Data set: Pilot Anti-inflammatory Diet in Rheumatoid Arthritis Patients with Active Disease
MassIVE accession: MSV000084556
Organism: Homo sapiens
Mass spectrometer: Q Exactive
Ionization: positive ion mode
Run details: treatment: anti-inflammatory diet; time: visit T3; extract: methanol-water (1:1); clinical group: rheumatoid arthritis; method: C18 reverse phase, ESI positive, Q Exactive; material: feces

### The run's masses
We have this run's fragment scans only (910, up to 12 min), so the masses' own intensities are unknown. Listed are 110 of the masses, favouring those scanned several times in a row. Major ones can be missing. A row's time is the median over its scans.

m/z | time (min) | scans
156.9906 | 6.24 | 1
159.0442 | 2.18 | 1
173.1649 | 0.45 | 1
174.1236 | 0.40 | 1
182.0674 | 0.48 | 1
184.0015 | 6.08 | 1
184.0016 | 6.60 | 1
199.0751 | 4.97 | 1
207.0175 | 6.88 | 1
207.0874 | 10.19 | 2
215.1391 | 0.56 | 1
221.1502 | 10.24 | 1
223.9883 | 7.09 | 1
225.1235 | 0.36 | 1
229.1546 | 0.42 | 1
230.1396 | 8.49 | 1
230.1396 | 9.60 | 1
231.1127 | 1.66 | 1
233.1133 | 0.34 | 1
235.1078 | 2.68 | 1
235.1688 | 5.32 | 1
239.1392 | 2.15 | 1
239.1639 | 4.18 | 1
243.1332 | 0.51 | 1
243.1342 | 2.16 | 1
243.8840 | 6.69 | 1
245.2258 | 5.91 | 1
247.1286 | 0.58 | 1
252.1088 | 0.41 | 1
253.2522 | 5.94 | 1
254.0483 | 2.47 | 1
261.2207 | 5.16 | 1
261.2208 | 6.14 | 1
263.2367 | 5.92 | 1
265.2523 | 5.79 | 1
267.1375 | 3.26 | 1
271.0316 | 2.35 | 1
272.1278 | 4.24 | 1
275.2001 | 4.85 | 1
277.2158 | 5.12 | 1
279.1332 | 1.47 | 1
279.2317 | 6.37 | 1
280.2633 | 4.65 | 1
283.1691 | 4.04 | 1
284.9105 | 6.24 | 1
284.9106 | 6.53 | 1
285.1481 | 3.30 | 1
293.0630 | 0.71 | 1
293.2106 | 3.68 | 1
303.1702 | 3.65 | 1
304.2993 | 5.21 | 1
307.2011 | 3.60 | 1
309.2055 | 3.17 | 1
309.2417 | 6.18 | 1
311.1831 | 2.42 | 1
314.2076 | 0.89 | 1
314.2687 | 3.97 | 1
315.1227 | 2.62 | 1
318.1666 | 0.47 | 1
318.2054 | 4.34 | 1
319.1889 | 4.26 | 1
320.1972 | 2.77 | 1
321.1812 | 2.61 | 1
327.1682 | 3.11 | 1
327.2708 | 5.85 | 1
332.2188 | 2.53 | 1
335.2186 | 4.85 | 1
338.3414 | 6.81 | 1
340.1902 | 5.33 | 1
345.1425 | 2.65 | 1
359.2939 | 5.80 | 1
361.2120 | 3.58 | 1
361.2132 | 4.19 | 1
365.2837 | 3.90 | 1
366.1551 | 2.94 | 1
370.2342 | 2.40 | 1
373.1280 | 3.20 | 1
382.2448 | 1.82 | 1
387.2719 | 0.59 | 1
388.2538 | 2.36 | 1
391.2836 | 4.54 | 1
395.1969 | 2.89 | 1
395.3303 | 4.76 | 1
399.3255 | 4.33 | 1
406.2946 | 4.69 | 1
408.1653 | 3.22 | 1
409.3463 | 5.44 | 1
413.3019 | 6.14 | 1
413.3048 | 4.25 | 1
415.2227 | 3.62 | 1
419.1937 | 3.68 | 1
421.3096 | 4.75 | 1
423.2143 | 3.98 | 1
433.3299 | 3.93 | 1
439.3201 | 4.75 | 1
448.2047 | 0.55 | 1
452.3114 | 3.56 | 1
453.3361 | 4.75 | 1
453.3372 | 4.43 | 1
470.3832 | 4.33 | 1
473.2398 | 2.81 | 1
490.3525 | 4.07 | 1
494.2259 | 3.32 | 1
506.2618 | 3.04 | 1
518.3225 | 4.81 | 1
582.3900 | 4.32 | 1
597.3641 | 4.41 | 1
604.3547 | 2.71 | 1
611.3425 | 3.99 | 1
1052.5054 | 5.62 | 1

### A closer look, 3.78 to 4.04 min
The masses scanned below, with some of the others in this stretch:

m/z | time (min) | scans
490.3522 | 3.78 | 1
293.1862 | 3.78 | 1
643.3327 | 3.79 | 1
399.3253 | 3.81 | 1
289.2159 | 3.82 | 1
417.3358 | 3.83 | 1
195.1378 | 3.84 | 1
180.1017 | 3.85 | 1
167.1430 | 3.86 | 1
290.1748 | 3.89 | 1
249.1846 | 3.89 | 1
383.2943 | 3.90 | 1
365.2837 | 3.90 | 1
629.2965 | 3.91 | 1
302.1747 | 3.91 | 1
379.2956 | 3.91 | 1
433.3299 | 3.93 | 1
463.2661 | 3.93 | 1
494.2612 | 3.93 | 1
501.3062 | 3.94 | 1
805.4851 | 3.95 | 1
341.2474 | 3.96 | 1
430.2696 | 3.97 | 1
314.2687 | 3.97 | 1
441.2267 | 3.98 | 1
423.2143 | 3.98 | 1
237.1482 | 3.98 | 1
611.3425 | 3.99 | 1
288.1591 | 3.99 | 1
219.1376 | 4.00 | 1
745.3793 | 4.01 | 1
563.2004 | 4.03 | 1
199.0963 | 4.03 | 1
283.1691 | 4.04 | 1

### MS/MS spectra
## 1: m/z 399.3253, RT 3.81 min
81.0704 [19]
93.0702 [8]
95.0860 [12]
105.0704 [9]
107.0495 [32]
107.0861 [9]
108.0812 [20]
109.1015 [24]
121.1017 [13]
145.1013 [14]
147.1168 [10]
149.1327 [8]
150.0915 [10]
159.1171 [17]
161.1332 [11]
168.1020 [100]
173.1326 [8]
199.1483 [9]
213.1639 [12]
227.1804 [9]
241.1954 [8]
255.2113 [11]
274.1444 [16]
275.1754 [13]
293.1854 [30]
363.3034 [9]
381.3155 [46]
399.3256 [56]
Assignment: Composition C27H43O2+; not identified further. A better scan would help confirm this.
Peak assignments:
  m/z 399.3256 C27H43O2+ (precursor)
  m/z 381.3155 C27H41O+ loss of H2O
  m/z 255.2113 C19H27+ loss of C8H16O2
  m/z 241.1954 C18H25+ loss of C9H18O2
  m/z 227.1804 C17H23+ loss of C10H20O2
  m/z 213.1639 C16H21+ loss of C11H22O2
  m/z 199.1483 C15H19+
  m/z 173.1326 C13H17+
  m/z 161.1332 C12H17+
  m/z 159.1171 C12H15+
  m/z 149.1327 C11H17+
  m/z 147.1168 C11H15+
  m/z 145.1013 C11H13+
  m/z 121.1017 C9H13+
  m/z 109.1015 C8H13+
  m/z 107.0861 C8H11+
  m/z 107.0495 C7H7O+
  m/z 105.0704 C8H9+
  m/z 95.0860 C7H11+
  m/z 93.0702 C7H9+
  m/z 81.0704 C6H9+

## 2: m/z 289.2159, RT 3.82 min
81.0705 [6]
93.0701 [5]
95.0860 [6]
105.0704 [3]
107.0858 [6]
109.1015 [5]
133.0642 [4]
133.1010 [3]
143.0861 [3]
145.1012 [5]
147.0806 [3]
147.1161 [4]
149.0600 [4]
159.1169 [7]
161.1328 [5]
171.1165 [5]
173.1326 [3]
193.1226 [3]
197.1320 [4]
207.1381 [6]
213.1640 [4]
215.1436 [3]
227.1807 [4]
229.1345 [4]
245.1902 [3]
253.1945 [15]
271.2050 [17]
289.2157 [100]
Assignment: Ion C19H29O2+, likely [M+H]+ of C19H28O2; structure open. Likely class: Steroids and steroid derivatives.
Peak assignments:
  m/z 289.2157 C19H29O2+ (precursor)
  m/z 271.2050 C19H27O+ loss of H2O
  m/z 253.1945 C19H25+ loss of 2 H2O
  m/z 245.1902 C17H25O+ loss of C2H4O
  m/z 227.1807 C17H23+ loss of C2H6O2
  m/z 215.1436 C15H19O+ loss of C4H10O
  m/z 213.1640 C16H21+ loss of C3H8O2
  m/z 207.1381 C13H19O2+ loss of C6H10
  m/z 193.1226 C12H17O2+ loss of C7H12
  m/z 173.1326 C13H17+ loss of C6H12O2
  m/z 171.1165 C13H15+ loss of C6H14O2
  m/z 161.1328 C12H17+ loss of C7H12O2
  m/z 159.1169 C12H15+ loss of C7H14O2
  m/z 149.0600 C9H9O2+ loss of C10H20
  m/z 147.1161 C11H15+ loss of C8H14O2
  m/z 147.0806 C10H11O+ loss of C9H18O
  m/z 145.1012 C11H13+ loss of C8H16O2
  m/z 143.0861 C11H11+ loss of C8H18O2
  m/z 133.1010 C10H13+ loss of C9H16O2
  m/z 133.0642 C9H9O+ loss of C10H20O
  m/z 109.1015 C8H13+ loss of C11H16O2
  m/z 107.0858 C8H11+ loss of C11H18O2
  m/z 105.0704 C8H9+ loss of C11H20O2
  m/z 95.0860 C7H11+ loss of C12H18O2
  m/z 93.0701 C7H9+ loss of C12H20O2
  m/z 81.0705 C6H9+

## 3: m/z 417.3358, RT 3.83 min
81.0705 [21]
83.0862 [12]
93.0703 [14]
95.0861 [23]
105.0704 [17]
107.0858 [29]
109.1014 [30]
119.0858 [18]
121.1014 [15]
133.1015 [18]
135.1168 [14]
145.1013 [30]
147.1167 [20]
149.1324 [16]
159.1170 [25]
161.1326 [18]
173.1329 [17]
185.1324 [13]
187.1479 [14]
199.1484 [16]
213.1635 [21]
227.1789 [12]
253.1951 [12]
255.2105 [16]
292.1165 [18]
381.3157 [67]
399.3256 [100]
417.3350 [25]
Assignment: Composition C27H45O3+; not identified further.
Peak assignments:
  m/z 417.3350 C27H45O3+ (precursor)
  m/z 399.3256 C27H43O2+ loss of H2O
  m/z 381.3157 C27H41O+ loss of 2 H2O
  m/z 255.2105 C19H27+ loss of C8H18O3
  m/z 227.1789 C17H23+ loss of C10H22O3
  m/z 213.1635 C16H21+
  m/z 199.1484 C15H19+
  m/z 187.1479 C14H19+
  m/z 185.1324 C14H17+
  m/z 173.1329 C13H17+
  m/z 161.1326 C12H17+
  m/z 159.1170 C12H15+
  m/z 149.1324 C11H17+
  m/z 147.1167 C11H15+
  m/z 145.1013 C11H13+
  m/z 135.1168 C10H15+
  m/z 133.1015 C10H13+
  m/z 121.1014 C9H13+
  m/z 119.0858 C9H11+
  m/z 109.1014 C8H13+
  m/z 107.0858 C8H11+
  m/z 105.0704 C8H9+
  m/z 95.0861 C7H11+
  m/z 93.0703 C7H9+
  m/z 83.0862 C6H11+
  m/z 81.0705 C6H9+

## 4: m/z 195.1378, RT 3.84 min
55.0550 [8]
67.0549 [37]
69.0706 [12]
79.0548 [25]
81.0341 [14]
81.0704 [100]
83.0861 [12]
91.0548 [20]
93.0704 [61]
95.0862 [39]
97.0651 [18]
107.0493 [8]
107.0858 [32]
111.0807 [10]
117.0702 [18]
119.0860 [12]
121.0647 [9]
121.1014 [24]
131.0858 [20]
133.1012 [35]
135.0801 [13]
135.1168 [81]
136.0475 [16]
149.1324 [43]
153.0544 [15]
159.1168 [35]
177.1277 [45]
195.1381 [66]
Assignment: Composition C12H19O2+; not identified further.
Peak assignments:
  m/z 195.1381 C12H19O2+ (precursor)
  m/z 177.1277 C12H17O+ loss of H2O
  m/z 159.1168 C12H15+ loss of 2 H2O
  m/z 149.1324 C11H17+ loss of CH2O2
  m/z 135.1168 C10H15+ loss of C2H4O2
  m/z 135.0801 C9H11O+ loss of C3H8O
  m/z 133.1012 C10H13+ loss of C2H6O2
  m/z 131.0858 C10H11+
  m/z 121.1014 C9H13+ loss of C3H6O2
  m/z 121.0647 C8H9O+ loss of C4H10O
  m/z 119.0860 C9H11+ loss of C3H8O2
  m/z 117.0702 C9H9+
  m/z 111.0807 C7H11O+ loss of C5H8O
  m/z 107.0858 C8H11+ loss of C4H8O2
  m/z 107.0493 C7H7O+ loss of C5H12O
  m/z 97.0651 C6H9O+ loss of C6H10O
  m/z 95.0862 C7H11+ loss of C5H8O2
  m/z 93.0704 C7H9+ loss of C5H10O2
  m/z 91.0548 C7H7+ loss of C5H12O2
  m/z 83.0861 C6H11+ loss of C6H8O2
  m/z 81.0704 C6H9+ loss of C6H10O2
  m/z 81.0341 C5H5O+ loss of C7H14O
  m/z 79.0548 C6H7+ loss of C6H12O2
  m/z 69.0706 C5H9+ loss of C7H10O2
  m/z 67.0549 C5H7+ loss of C7H12O2
  m/z 55.0550 C4H7+ loss of C8H12O2

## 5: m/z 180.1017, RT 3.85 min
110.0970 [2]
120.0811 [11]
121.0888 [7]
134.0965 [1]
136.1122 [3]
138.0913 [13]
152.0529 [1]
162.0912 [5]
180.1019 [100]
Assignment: Composition C10H14NO2+; not identified further. Possibly formed in the source.
Peak assignments:
  m/z 180.1019 C10H14NO2+ (precursor)
  m/z 162.0912 C10H12NO+ loss of H2O
  m/z 138.0913 C8H12NO+ loss of C2H2O
  m/z 136.1122 C9H14N+ loss of CO2
  m/z 134.0965 C9H12N+ loss of CH2O2
  m/z 121.0888 C8H11N+•
  m/z 120.0811 C8H10N+ loss of C2H4O2
  m/z 110.0970 C7H12N+ loss of C3H2O2

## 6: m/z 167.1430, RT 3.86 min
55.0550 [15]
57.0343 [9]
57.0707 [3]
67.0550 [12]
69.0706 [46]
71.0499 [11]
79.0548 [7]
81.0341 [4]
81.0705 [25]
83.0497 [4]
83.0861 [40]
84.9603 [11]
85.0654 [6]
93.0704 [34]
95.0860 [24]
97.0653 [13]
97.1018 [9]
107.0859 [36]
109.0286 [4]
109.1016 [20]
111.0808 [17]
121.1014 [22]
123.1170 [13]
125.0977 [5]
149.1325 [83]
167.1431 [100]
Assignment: Composition C11H19O+; not identified further.
Peak assignments:
  m/z 167.1431 C11H19O+ (precursor)
  m/z 149.1325 C11H17+ loss of H2O
  m/z 123.1170 C9H15+ loss of C2H4O
  m/z 121.1014 C9H13+ loss of C2H6O
  m/z 111.0808 C7H11O+ loss of C4H8
  m/z 109.1016 C8H13+ loss of C3H6O
  m/z 107.0859 C8H11+ loss of C3H8O
  m/z 97.1018 C7H13+ loss of C4H6O
  m/z 97.0653 C6H9O+ loss of C5H10
  m/z 95.0860 C7H11+ loss of C4H8O
  m/z 93.0704 C7H9+ loss of C4H10O
  m/z 85.0654 C5H9O+ loss of C6H10
  m/z 83.0861 C6H11+ loss of C5H8O
  m/z 83.0497 C5H7O+ loss of C6H12
  m/z 81.0705 C6H9+ loss of C5H10O
  m/z 81.0341 C5H5O+ loss of C6H14
  m/z 79.0548 C6H7+ loss of C5H12O
  m/z 71.0499 C4H7O+ loss of C7H12
  m/z 69.0706 C5H9+ loss of C6H10O
  m/z 67.0550 C5H7+ loss of C6H12O
  m/z 57.0707 C4H9+ loss of C7H10O
  m/z 57.0343 C3H5O+ loss of C8H14
  m/z 55.0550 C4H7+ loss of C7H12O

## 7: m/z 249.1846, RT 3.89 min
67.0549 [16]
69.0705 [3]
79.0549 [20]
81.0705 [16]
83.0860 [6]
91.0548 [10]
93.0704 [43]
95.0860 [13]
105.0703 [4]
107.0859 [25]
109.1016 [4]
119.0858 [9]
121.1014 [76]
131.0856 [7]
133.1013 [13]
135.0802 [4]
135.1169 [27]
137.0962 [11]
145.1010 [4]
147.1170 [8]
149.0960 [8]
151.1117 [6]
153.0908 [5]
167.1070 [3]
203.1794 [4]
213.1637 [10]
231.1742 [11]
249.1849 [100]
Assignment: Composition C16H25O2+; not identified further.
Peak assignments:
  m/z 249.1849 C16H25O2+ (precursor)
  m/z 231.1742 C16H23O+ loss of H2O
  m/z 213.1637 C16H21+ loss of 2 H2O
  m/z 203.1794 C15H23+ loss of CH2O2
  m/z 167.1070 C10H15O2+ loss of C6H10
  m/z 153.0908 C9H13O2+ loss of C7H12
  m/z 151.1117 C10H15O+ loss of C6H10O
  m/z 149.0960 C10H13O+ loss of C6H12O
  m/z 147.1170 C11H15+ loss of C5H10O2
  m/z 145.1010 C11H13+ loss of C5H12O2
  m/z 137.0962 C9H13O+ loss of C7H12O
  m/z 135.1169 C10H15+ loss of C6H10O2
  m/z 135.0802 C9H11O+ loss of C7H14O
  m/z 133.1013 C10H13+ loss of C6H12O2
  m/z 131.0856 C10H11+ loss of C6H14O2
  m/z 121.1014 C9H13+ loss of C7H12O2
  m/z 119.0858 C9H11+ loss of C7H14O2
  m/z 109.1016 C8H13+ loss of C8H12O2
  m/z 107.0859 C8H11+ loss of C8H14O2
  m/z 105.0703 C8H9+ loss of C8H16O2
  m/z 95.0860 C7H11+ loss of C9H14O2
  m/z 93.0704 C7H9+ loss of C9H16O2
  m/z 91.0548 C7H7+ loss of C9H18O2
  m/z 83.0860 C6H11+ loss of C10H14O2
  m/z 81.0705 C6H9+ loss of C10H16O2
  m/z 79.0549 C6H7+ loss of C10H18O2
  m/z 69.0705 C5H9+ loss of C11H16O2
  m/z 67.0549 C5H7+ loss of C11H18O2

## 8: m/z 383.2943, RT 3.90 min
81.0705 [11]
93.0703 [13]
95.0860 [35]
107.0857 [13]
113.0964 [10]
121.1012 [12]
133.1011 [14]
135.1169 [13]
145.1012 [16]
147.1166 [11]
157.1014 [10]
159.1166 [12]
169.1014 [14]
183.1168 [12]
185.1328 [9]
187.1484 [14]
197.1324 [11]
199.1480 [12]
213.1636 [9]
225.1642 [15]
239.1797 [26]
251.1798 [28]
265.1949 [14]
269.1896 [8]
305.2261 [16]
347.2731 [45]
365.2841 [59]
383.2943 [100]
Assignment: Composition C26H39O2+; not identified further. Likely class: Steroids and steroid derivatives.
Candidates, with the chance of each:
  11% CC(=O)CCCC(C)C1CCC2C3=CC=C4CC(O)CC(O)C4(C)C3CCC21C as [M+H-H2O]+
  3% CC(C=CC(C)C1CC(O)C2=C3CC(O)C4CC(O)CCC4(C)C3CCC21C)CO as [M+H-2H2O]+
  86% not listed
Peak assignments:
  m/z 383.2943 C26H39O2+ (precursor)
  m/z 365.2841 C26H37O+ loss of H2O
  m/z 347.2731 C26H35+ loss of 2 H2O
  m/z 305.2261 C23H29+
  m/z 269.1896 C19H25O+ loss of C7H14O
  m/z 265.1949 C20H25+ loss of C6H14O2
  m/z 251.1798 C19H23+ loss of C7H16O2
  m/z 239.1797 C18H23+ loss of C8H16O2
  m/z 225.1642 C17H21+ loss of C9H18O2
  m/z 213.1636 C16H21+ loss of C10H18O2
  m/z 199.1480 C15H19+ loss of C11H20O2
  m/z 197.1324 C15H17+ loss of C11H22O2
  m/z 187.1484 C14H19+ loss of C12H20O2
  m/z 185.1328 C14H17+ loss of C12H22O2
  m/z 183.1168 C14H15+
  m/z 169.1014 C13H13+
  m/z 159.1166 C12H15+
  m/z 157.1014 C12H13+
  m/z 147.1166 C11H15+
  m/z 145.1012 C11H13+
  m/z 135.1169 C10H15+
  m/z 133.1011 C10H13+
  m/z 121.1012 C9H13+
  m/z 113.0964 C7H13O+
  m/z 107.0857 C8H11+
  m/z 95.0860 C7H11+
  m/z 93.0703 C7H9+
  m/z 81.0705 C6H9+

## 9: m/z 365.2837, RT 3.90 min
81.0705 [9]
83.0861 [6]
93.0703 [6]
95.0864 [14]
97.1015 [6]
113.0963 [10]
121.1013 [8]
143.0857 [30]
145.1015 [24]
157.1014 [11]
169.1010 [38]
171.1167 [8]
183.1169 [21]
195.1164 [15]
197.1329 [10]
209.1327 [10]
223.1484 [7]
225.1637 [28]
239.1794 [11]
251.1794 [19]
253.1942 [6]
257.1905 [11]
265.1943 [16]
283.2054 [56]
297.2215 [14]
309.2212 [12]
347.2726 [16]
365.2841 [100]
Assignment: Composition C26H37O+; not identified further.
Peak assignments:
  m/z 365.2841 C26H37O+ (precursor)
  m/z 347.2726 C26H35+ loss of H2O
  m/z 309.2212 C22H29O+ loss of C4H8
  m/z 297.2215 C21H29O+ loss of C5H8
  m/z 283.2054 C20H27O+ loss of C6H10
  m/z 257.1905 C18H25O+ loss of C8H12
  m/z 251.1794 C19H23+ loss of C7H14O
  m/z 239.1794 C18H23+ loss of C8H14O
  m/z 225.1637 C17H21+ loss of C9H16O
  m/z 223.1484 C17H19+ loss of C9H18O
  m/z 209.1327 C16H17+ loss of C10H20O
  m/z 197.1329 C15H17+ loss of C11H20O
  m/z 195.1164 C15H15+ loss of C11H22O
  m/z 183.1169 C14H15+ loss of C12H22O
  m/z 171.1167 C13H15+ loss of C13H22O
  m/z 169.1010 C13H13+ loss of C13H24O
  m/z 157.1014 C12H13+
  m/z 145.1015 C11H13+
  m/z 143.0857 C11H11+
  m/z 121.1013 C9H13+
  m/z 113.0963 C7H13O+
  m/z 97.1015 C7H13+
  m/z 95.0864 C7H11+
  m/z 93.0703 C7H9+
  m/z 83.0861 C6H11+
  m/z 81.0705 C6H9+

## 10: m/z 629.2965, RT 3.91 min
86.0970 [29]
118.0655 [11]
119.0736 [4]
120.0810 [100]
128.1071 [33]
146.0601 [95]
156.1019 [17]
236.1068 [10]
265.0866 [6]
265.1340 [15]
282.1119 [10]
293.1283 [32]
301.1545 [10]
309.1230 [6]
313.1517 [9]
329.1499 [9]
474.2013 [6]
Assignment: Ion formula probably C33H42N4NaO7+. Another ion of the same compound would help confirm this.
Peak assignments:
  m/z 329.1499 C18H21N2O4+
  m/z 309.1230 C18H17N2O3+
  m/z 301.1545 C17H21N2O3+
  m/z 293.1283 C18H17N2O2+
  m/z 265.1340 C17H17N2O+
  m/z 265.0866 C17H13O3+
  m/z 236.1068 C16H14NO+
  m/z 156.1019 C8H14NO2+
  m/z 146.0601 C9H8NO+
  m/z 128.1071 C7H14NO+
  m/z 120.0810 C8H10N+
  m/z 118.0655 C8H8N+
  m/z 86.0970 C5H12N+

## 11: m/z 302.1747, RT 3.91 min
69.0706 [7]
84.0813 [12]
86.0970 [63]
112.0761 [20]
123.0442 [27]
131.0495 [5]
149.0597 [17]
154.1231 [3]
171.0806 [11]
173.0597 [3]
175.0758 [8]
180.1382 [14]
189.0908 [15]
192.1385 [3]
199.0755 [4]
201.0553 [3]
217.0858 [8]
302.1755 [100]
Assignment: Ion C18H24NO3+, likely [M+H]+ of C18H23NO3; structure open.
Candidates for C18H23NO3 [M+H]+, with the chance of each:
  22% O=C(C=CC=CCCc1ccc(O)c(O)c1)N1CCCCC1 (in silico)
  78% not listed
Peak assignments:
  m/z 302.1755 C18H24NO3+ (precursor)
  m/z 217.0858 C13H13O3+ loss of C5H11N
  m/z 201.0553 C12H9O3+ loss of C6H15N
  m/z 199.0755 C13H11O2+ loss of C5H13NO
  m/z 192.1385 C12H18NO+ loss of C6H6O2
  m/z 189.0908 C12H13O2+ loss of C6H11NO
  m/z 180.1382 C11H18NO+ loss of C7H6O2
  m/z 175.0758 C11H11O2+ loss of C7H13NO
  m/z 173.0597 C11H9O2+ loss of C7H15NO
  m/z 171.0806 C12H11O+ loss of C6H13NO2
  m/z 154.1231 C9H16NO+ loss of C9H8O2
  m/z 149.0597 C9H9O2+ loss of C9H15NO
  m/z 131.0495 C9H7O+ loss of C9H17NO2
  m/z 123.0442 C7H7O2+ loss of C11H17NO
  m/z 112.0761 C6H10NO+ loss of C12H14O2
  m/z 86.0970 C5H12N+
  m/z 84.0813 C5H10N+
  m/z 69.0706 C5H9+

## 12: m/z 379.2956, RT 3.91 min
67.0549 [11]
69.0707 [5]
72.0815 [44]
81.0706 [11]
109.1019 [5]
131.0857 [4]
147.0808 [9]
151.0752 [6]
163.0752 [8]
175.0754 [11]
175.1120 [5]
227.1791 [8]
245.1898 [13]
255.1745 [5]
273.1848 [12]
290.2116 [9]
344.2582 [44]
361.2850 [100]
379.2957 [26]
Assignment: Composition C22H39N2O3+; not identified further.
Peak assignments:
  m/z 379.2957 C22H39N2O3+ (precursor)
  m/z 361.2850 C22H37N2O2+ loss of H2O
  m/z 344.2582 C22H34NO2+ loss of H2O + NH3
  m/z 290.2116 C18H28NO2+ loss of C4H11NO
  m/z 245.1898 C17H25O+ loss of C5H14N2O2
  m/z 175.1120 C12H15O+
  m/z 175.0754 C11H11O2+
  m/z 163.0752 C10H11O2+
  m/z 151.0752 C9H11O2+
  m/z 147.0808 C10H11O+
  m/z 131.0857 C10H11+
  m/z 109.1019 C8H13+
  m/z 81.0706 C6H9+
  m/z 72.0815 C4H10N+
  m/z 69.0707 C5H9+
  m/z 67.0549 C5H7+

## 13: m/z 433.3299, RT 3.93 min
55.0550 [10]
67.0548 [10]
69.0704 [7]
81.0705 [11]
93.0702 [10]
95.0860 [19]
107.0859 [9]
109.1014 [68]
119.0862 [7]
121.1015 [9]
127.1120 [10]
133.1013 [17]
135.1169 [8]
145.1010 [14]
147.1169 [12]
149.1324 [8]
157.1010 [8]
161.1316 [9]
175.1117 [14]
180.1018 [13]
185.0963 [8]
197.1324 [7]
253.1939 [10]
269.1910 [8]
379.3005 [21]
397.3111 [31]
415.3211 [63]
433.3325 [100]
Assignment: Composition C27H45O4+; not identified further.
Peak assignments:
  m/z 433.3325 C27H45O4+ (precursor)
  m/z 415.3211 C27H43O3+ loss of H2O
  m/z 397.3111 C27H41O2+ loss of 2 H2O
  m/z 379.3005 C27H39O+ loss of 3 H2O
  m/z 197.1324 C15H17+
  m/z 185.0963 C13H13O+
  m/z 175.1117 C12H15O+
  m/z 157.1010 C12H13+
  m/z 149.1324 C11H17+
  m/z 147.1169 C11H15+
  m/z 145.1010 C11H13+
  m/z 135.1169 C10H15+
  m/z 133.1013 C10H13+
  m/z 127.1120 C8H15O+
  m/z 121.1015 C9H13+
  m/z 119.0862 C9H11+
  m/z 109.1014 C8H13+
  m/z 107.0859 C8H11+
  m/z 95.0860 C7H11+
  m/z 93.0702 C7H9+
  m/z 81.0705 C6H9+
  m/z 69.0704 C5H9+
  m/z 67.0548 C5H7+
  m/z 55.0550 C4H7+

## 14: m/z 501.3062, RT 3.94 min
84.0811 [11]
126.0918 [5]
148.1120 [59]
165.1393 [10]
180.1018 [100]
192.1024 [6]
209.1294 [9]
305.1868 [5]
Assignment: By mass alone: 165.1393 C10H17N2+, 148.1120 C10H14N+, 126.0918 C7H12NO+, 84.0811 C5H10N+. Candidate ion formulas, none certain: C27H41N4O5+, score 0.16.

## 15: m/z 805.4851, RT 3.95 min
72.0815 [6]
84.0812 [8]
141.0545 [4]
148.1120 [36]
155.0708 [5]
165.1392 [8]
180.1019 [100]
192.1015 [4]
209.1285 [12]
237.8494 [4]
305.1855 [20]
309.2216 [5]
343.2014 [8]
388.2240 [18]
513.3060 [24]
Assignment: By mass alone: 165.1392 C10H17N2+, 148.1120 C10H14N+, 84.0812 C5H10N+, 72.0815 C4H10N+.

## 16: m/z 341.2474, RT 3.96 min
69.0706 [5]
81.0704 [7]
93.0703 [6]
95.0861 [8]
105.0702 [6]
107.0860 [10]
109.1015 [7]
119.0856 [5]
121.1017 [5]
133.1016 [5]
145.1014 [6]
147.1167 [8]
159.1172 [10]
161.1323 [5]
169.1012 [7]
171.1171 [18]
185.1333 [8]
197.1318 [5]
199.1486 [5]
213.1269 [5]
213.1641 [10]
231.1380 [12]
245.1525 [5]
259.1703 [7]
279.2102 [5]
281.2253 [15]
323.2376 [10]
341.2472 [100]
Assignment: Ion C23H33O2+, likely [M+H-2H2O]+ of C23H36O4; structure open.
Candidates for C23H36O4 [M+H-2H2O]+, with the chance of each:
  8% CC(CC(=O)O)C1CCC2C3C=CC4CC(O)CCC4(C)C3CC(O)C12C
  3% CC(CC(=O)O)C1C=CC2C3C(O)CC4CC(O)CCC4(C)C3CCC12C (in silico)
  89% not listed
Peak assignments:
  m/z 341.2472 C23H33O2+ (precursor)
  m/z 323.2376 C23H31O+ loss of H2O
  m/z 279.2102 C21H27+ loss of C2H6O2
  m/z 259.1703 C17H23O2+ loss of C6H10
  m/z 231.1380 C15H19O2+ loss of C8H14
  m/z 213.1641 C16H21+ loss of C7H12O2
  m/z 213.1269 C15H17O+ loss of C8H16O
  m/z 199.1486 C15H19+ loss of C8H14O2
  m/z 197.1318 C15H17+ loss of C8H16O2
  m/z 185.1333 C14H17+ loss of C9H16O2
  m/z 171.1171 C13H15+ loss of C10H18O2
  m/z 169.1012 C13H13+ loss of C10H20O2
  m/z 161.1323 C12H17+ loss of C11H16O2
  m/z 159.1172 C12H15+ loss of C11H18O2
  m/z 147.1167 C11H15+ loss of C12H18O2
  m/z 145.1014 C11H13+ loss of C12H20O2
  m/z 133.1016 C10H13+
  m/z 121.1017 C9H13+
  m/z 119.0856 C9H11+
  m/z 109.1015 C8H13+
  m/z 107.0860 C8H11+
  m/z 105.0702 C8H9+
  m/z 95.0861 C7H11+
  m/z 93.0703 C7H9+
  m/z 81.0704 C6H9+
  m/z 69.0706 C5H9+

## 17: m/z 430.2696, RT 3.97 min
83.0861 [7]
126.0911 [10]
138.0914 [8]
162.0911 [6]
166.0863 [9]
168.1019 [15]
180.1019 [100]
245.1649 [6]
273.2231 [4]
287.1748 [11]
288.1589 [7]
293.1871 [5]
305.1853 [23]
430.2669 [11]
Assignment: Composition C24H36N3O4+; not identified further.
Peak assignments:
  m/z 430.2669 C24H36N3O4+ (precursor)
  m/z 305.1853 C17H25N2O3+ loss of C7H11NO
  m/z 293.1871 C16H25N2O3+ loss of C8H11NO
  m/z 288.1589 C17H22NO3+ loss of C7H14N2O
  m/z 287.1748 C17H23N2O2+ loss of C7H13NO2
  m/z 245.1649 C15H21N2O+ loss of C9H15NO3
  m/z 180.1019 C10H14NO2+
  m/z 168.1019 C9H14NO2+
  m/z 166.0863 C9H12NO2+
  m/z 162.0911 C10H12NO+
  m/z 138.0914 C8H12NO+
  m/z 126.0911 C7H12NO+
  m/z 83.0861 C6H11+

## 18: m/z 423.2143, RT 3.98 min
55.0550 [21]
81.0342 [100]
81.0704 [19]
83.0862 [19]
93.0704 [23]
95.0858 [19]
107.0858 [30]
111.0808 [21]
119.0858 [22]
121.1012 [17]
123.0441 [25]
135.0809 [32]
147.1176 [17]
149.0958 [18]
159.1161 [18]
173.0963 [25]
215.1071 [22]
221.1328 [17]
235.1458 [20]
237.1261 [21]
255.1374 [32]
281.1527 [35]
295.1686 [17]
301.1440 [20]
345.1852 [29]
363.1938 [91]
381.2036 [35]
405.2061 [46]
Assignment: Losses from the precursor: C2H2O to 381.2036, C2H4O2 to 363.1938. By mass alone: 147.1176 C11H15+, 135.0809 C9H11O+, 123.0441 C7H7O2+, 121.1012 C9H13+, 119.0858 C9H11+, 111.0808 C7H11O+, 107.0858 C8H11+, 95.0858 C7H11+, 93.0704 C7H9+, 83.0862 C6H11+, 81.0704 C6H9+, 81.0342 C5H5O+.

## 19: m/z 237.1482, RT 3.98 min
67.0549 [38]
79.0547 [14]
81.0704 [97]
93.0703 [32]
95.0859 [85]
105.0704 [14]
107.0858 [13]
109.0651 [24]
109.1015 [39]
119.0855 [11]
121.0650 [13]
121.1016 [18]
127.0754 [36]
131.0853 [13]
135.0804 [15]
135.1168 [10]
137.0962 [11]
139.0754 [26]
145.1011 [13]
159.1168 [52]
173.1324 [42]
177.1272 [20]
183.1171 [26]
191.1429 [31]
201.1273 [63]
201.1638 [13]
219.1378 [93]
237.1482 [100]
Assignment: Composition C14H21O3+; not identified further.
Peak assignments:
  m/z 237.1482 C14H21O3+ (precursor)
  m/z 219.1378 C14H19O2+ loss of H2O
  m/z 201.1273 C14H17O+ loss of 2 H2O
  m/z 191.1429 C13H19O+ loss of CH2O2
  m/z 183.1171 C14H15+ loss of 3 H2O
  m/z 177.1272 C12H17O+ loss of C2H4O2
  m/z 173.1324 C13H17+ loss of CH2O2 + H2O
  m/z 159.1168 C12H15+ loss of C2H6O3
  m/z 145.1011 C11H13+ loss of C3H8O3
  m/z 139.0754 C8H11O2+ loss of C6H10O
  m/z 137.0962 C9H13O+ loss of C5H8O2
  m/z 135.1168 C10H15+ loss of C4H6O3
  m/z 135.0804 C9H11O+ loss of C5H10O2
  m/z 131.0853 C10H11+ loss of C4H10O3
  m/z 127.0754 C7H11O2+ loss of C7H10O
  m/z 121.1016 C9H13+ loss of C5H8O3
  m/z 121.0650 C8H9O+ loss of C6H12O2
  m/z 119.0855 C9H11+ loss of C5H10O3
  m/z 109.1015 C8H13+ loss of C6H8O3
  m/z 109.0651 C7H9O+ loss of C7H12O2
  m/z 107.0858 C8H11+ loss of C6H10O3
  m/z 105.0704 C8H9+ loss of C6H12O3
  m/z 95.0859 C7H11+ loss of C7H10O3
  m/z 93.0703 C7H9+ loss of C7H12O3
  m/z 81.0704 C6H9+ loss of C8H12O3
  m/z 79.0547 C6H7+ loss of C8H14O3
  m/z 67.0549 C5H7+ loss of C9H14O3

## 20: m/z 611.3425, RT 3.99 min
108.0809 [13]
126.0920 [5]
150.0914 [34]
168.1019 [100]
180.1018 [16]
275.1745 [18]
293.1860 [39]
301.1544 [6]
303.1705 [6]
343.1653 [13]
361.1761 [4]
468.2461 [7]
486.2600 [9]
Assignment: Ion C33H47N4O7+, likely [M+H]+ of C33H46N4O7; structure open.
Peak assignments:
  m/z 486.2600 C26H36N3O6+ loss of C7H11NO
  m/z 361.1761 C19H25N2O5+
  m/z 343.1653 C19H23N2O4+
  m/z 303.1705 C17H23N2O3+
  m/z 301.1544 C17H21N2O3+
  m/z 293.1860 C16H25N2O3+
  m/z 180.1018 C10H14NO2+
  m/z 168.1019 C9H14NO2+
  m/z 150.0914 C9H12NO+
  m/z 126.0920 C7H12NO+
  m/z 108.0809 C7H10N+

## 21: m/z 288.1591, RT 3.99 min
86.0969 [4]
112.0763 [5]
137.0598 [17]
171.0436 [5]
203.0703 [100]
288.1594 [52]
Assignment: Composition C17H22NO3+; not identified further. Likely class: Phenols.
Peak assignments:
  m/z 288.1594 C17H22NO3+ (precursor)
  m/z 203.0703 C12H11O3+ loss of C5H11N
  m/z 171.0436 C11H7O2+ loss of C6H15NO
  m/z 137.0598 C8H9O2+ loss of C9H13NO
  m/z 112.0763 C6H10NO+ loss of C11H12O2
  m/z 86.0969 C5H12N+

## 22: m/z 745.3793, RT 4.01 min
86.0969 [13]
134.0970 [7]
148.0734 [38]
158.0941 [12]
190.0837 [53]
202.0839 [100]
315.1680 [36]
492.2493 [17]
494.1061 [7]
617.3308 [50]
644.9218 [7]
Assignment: By mass alone: 134.0970 C9H12N+, 86.0969 C5H12N+.

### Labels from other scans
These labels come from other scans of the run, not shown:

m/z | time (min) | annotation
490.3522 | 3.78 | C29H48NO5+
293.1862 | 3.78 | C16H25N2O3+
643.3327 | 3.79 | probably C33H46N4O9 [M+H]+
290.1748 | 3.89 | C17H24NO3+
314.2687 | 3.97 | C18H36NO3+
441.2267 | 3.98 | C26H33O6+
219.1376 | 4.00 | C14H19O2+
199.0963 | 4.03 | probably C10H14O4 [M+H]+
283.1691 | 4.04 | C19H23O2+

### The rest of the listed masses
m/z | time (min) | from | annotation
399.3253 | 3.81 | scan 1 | probably C27H43O2+
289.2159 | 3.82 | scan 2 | probably C19H28O2 [M+H]+
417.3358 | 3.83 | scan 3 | C27H45O3+
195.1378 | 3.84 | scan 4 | C12H19O2+
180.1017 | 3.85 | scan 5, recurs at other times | C10H14NO2+ (perhaps background, or a peak's tail)
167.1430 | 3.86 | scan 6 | C11H19O+
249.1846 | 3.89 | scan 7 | C16H25O2+
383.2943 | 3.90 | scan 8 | C26H39O2+
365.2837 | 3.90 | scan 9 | C26H37O+
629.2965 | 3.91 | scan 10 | tentatively C33H42N4NaO7+
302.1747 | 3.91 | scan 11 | probably C18H23NO3 [M+H]+
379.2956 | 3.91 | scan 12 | C22H39N2O3+
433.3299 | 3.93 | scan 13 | C27H45O4+
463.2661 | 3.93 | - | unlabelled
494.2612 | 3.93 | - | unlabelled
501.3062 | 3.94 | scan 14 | unlabelled
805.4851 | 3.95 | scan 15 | unlabelled
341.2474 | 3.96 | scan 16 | probably C23H36O4 [M+H-2H2O]+
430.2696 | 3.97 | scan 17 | C24H36N3O4+
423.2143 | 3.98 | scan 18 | unlabelled
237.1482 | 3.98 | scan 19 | C14H21O3+
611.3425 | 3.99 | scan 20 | probably C33H46N4O7 [M+H]+
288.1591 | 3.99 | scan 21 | C17H22NO3+
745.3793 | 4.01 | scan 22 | unlabelled
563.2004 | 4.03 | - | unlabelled